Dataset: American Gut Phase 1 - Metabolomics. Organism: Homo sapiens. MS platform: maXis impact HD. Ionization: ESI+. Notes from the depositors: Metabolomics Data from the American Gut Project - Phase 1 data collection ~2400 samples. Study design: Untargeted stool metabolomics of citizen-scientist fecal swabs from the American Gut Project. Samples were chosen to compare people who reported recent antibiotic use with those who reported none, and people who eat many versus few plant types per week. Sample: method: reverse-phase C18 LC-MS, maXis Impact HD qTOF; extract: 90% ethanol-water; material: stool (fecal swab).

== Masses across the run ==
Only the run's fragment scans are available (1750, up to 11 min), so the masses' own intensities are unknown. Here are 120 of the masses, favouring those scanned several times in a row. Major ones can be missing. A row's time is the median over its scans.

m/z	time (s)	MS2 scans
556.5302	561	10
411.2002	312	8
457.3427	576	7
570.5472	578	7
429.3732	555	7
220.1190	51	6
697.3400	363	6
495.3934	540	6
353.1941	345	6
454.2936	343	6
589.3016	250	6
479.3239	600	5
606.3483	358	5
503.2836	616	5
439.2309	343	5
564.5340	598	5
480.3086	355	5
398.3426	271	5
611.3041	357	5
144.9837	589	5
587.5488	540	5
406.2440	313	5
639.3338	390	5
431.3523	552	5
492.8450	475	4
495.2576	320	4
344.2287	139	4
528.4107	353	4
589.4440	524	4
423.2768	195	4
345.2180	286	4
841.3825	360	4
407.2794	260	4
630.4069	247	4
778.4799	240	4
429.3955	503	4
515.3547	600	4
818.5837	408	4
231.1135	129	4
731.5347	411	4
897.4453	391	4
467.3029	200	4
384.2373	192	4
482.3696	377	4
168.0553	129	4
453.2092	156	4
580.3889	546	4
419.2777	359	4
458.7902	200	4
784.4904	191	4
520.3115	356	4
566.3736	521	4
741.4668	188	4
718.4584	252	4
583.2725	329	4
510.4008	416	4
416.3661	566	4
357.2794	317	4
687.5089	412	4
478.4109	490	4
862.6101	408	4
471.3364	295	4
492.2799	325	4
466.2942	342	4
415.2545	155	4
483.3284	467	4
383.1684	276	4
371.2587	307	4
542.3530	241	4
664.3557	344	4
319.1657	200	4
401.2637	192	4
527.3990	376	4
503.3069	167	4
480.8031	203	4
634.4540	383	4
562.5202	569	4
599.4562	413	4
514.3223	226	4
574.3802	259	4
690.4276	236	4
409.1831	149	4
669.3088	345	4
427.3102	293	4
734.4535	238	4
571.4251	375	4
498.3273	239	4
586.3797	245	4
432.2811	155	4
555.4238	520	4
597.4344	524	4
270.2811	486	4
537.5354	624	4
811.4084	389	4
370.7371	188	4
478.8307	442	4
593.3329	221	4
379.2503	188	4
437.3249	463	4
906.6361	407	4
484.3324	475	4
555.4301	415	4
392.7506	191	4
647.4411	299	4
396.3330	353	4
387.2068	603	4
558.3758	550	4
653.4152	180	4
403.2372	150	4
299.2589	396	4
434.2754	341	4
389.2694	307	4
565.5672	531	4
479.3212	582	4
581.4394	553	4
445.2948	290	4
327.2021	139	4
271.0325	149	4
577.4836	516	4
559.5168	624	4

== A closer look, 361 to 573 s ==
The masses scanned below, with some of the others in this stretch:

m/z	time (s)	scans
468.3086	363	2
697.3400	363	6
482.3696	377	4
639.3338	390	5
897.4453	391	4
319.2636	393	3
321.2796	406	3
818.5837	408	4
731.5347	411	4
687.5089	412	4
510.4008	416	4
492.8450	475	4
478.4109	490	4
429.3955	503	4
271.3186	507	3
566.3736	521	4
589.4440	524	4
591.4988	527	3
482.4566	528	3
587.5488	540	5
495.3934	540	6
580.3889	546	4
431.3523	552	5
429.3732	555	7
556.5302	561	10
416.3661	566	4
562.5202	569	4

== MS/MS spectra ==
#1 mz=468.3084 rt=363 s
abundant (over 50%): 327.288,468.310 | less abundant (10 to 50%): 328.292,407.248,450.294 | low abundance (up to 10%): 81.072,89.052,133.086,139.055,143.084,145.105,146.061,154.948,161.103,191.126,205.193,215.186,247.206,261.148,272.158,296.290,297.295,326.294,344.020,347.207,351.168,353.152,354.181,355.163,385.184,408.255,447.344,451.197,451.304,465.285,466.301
Fragments are those of a lysophosphatidylethanolamine. Mass fits LPE 17:0, C22H46NO7P, as [M+H]+.
Annotated peaks: m/z 468.310 precursor; m/z 327.288 C20H39O3+; m/z 247.206 C17H27O+; m/z 205.193 C15H25+; m/z 191.126 C9H19O4+; m/z 146.061 C9H8NO+; m/z 139.055 C11H7+

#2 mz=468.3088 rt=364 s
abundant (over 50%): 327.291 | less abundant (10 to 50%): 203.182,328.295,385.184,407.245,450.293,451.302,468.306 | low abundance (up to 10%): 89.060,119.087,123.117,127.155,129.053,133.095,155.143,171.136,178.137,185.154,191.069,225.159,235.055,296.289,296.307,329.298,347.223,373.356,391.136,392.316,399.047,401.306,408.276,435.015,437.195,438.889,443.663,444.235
Level 3: LPE 17:0 | C22H46NO7P | [M+H]+. Branching and the place of the chain on the backbone are not determined.
Annotated peaks: m/z 468.306 precursor; m/z 327.291 C20H39O3+; m/z 191.069 C11H11O3+; m/z 185.154 C11H21O2+; m/z 155.143 C10H19O+; m/z 123.117 C9H15+; m/z 89.060 C4H9O2+

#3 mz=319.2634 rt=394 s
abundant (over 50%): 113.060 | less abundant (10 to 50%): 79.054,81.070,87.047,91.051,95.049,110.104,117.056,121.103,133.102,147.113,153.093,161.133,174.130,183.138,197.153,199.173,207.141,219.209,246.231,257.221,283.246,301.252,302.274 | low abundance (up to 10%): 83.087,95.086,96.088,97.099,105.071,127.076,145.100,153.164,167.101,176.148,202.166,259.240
The ion is C21H35O2+.
Possible structures for C21H34O2 [M+H]+ (probability): 3alpha-hydroxy-5alpha-pregnan-20-one, CC(=O)C1CCC2C3CCC4CC(O)CCC4(C)C3CCC12C, p=0.46; CC1CC(=O)CC2CCC3C(CCC4(C)C3CCC4(C)O)C12C, p=0.07; 5alpha-pregnan-20beta-ol-3-one, CC(O)C1CCC2C3CCC4CC(=O)CCC4(C)C3CCC12C, p=0.06; none of these, p=0.41
Annotated peaks: m/z 301.252 C21H33O+ loss of H2O; m/z 219.209 C16H27+; m/z 197.153 C12H21O2+; m/z 183.138 C11H19O2+; m/z 161.133 C12H17+; m/z 153.164 C11H21+; m/z 127.076 C7H11O2+; m/z 113.060 C6H9O2+; m/z 95.086 C7H11+; m/z 95.049 C6H7O+; m/z 81.070 C6H9+; m/z 79.054 C6H7+

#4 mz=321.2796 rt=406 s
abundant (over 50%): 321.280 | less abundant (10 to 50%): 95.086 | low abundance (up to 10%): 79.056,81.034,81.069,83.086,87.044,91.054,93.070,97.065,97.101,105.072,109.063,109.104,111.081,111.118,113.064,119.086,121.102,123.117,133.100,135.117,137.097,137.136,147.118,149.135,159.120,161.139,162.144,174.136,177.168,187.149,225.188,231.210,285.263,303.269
The ion is C21H37O2+.
Annotated peaks: m/z 321.280 precursor; m/z 303.269 C21H35O+ loss of H2O; m/z 231.210 C17H27+ loss of C4H10O2; m/z 135.117 C10H15+; m/z 123.117 C9H15+; m/z 119.086 C9H11+; m/z 111.081 C7H11O+; m/z 97.101 C7H13+; m/z 97.065 C6H9O+; m/z 95.086 C7H11+; m/z 93.070 C7H9+; m/z 91.054 C7H7+; m/z 87.044 C4H7O2+; m/z 83.086 C6H11+; m/z 81.069 C6H9+

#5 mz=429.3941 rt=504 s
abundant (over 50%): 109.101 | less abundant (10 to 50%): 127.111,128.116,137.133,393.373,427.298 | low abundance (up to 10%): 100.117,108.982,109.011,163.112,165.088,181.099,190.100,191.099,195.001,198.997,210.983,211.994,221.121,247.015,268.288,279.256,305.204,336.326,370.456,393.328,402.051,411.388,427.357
The ion is C26H53O4+.
Annotated peaks: m/z 393.373 C26H49O2+ loss of 2 H2O; m/z 163.112 C11H15O+; m/z 137.133 C10H17+; m/z 127.111 C8H15O+; m/z 109.101 C8H13+

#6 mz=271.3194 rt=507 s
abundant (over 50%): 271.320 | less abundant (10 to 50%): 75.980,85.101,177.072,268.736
Tentative composition C18H40N+. The selected precursor is its M+1 isotope peak.

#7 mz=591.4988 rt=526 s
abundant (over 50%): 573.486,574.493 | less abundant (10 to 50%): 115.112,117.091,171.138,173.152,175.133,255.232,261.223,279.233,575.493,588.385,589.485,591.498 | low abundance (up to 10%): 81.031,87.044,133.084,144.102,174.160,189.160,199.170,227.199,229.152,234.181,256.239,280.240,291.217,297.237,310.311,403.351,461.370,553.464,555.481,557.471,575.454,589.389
Tentative composition C37H67O5+.
Annotated peaks: m/z 591.498 precursor; m/z 574.493 C37H66O4+•; m/z 573.486 C37H65O4+ loss of H2O; m/z 291.217 C15H31O5+; m/z 279.233 C18H31O2+; m/z 255.232 C16H31O2+; m/z 227.199 C14H27O2+; m/z 199.170 C12H23O2+; m/z 175.133 C9H19O3+; m/z 171.138 C10H19O2+; m/z 117.091 C6H13O2+; m/z 115.112 C7H15O+; m/z 87.044 C4H7O2+

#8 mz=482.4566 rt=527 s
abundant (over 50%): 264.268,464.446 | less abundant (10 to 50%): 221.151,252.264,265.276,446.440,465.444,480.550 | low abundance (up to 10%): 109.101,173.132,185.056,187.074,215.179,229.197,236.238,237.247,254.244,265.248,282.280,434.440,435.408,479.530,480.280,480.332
The fragments point to ceramide: Cer 18:1;O2/12:0, C30H59NO3, [M+H]+.
Annotated peaks: m/z 464.446 C30H58NO2+ loss of H2O; m/z 282.280 C18H36NO+; m/z 264.268 C18H34N+; m/z 236.238 C16H30N+; m/z 215.179 C16H23+; m/z 173.132 C13H17+; m/z 109.101 C8H13+

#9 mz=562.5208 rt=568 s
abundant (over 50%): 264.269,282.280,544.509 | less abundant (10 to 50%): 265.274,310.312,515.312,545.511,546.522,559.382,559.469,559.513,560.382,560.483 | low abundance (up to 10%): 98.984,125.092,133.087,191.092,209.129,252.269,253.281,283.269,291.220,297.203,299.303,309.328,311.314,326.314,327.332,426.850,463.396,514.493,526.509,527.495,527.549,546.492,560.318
Level 3: Cer 18:1;O2/18:2 | C36H67NO3 | [M+H]+.
Annotated peaks: m/z 544.509 C36H66NO2+ loss of H2O; m/z 264.269 C18H34N+; m/z 252.269 C17H34N+

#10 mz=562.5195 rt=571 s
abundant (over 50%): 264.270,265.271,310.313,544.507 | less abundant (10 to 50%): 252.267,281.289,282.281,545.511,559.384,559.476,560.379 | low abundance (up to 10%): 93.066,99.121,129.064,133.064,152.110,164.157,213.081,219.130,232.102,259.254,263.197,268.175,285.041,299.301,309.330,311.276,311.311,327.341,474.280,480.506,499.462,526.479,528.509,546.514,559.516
ceramide; Cer 18:1;O2/18:2; C36H67NO3; [M+H]+.
Annotated peaks: m/z 544.507 C36H66NO2+ loss of H2O; m/z 264.270 C18H34N+; m/z 252.267 C17H34N+; m/z 133.064 C9H9O+

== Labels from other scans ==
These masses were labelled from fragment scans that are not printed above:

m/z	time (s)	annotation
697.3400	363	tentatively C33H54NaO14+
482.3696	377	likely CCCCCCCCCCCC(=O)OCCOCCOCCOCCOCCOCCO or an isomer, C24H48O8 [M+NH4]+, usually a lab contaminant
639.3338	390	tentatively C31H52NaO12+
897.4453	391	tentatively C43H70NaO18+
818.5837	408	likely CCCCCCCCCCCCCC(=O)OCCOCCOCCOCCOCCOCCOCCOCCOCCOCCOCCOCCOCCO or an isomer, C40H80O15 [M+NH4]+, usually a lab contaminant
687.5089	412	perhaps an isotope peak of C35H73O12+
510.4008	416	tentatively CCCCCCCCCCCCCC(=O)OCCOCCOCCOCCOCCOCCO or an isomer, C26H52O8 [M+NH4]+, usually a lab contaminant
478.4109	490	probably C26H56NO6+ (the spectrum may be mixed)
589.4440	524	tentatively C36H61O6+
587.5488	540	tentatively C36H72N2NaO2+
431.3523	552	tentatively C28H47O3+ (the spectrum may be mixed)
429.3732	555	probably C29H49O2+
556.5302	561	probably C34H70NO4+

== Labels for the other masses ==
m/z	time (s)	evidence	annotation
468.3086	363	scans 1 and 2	LPE 17:0, C22H46NO7P [M+H]+
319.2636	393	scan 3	C21H35O2+
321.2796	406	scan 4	C21H37O2+
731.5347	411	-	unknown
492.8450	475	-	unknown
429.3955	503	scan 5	C26H53O4+
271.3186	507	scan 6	perhaps an isotope peak of C18H40N+
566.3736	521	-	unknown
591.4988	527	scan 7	tentatively C37H67O5+
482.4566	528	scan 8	Cer 18:1;O2/12:0, C30H59NO3 [M+H]+
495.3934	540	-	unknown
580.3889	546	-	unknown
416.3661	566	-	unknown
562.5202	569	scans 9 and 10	Cer 18:1;O2/18:2, C36H67NO3 [M+H]+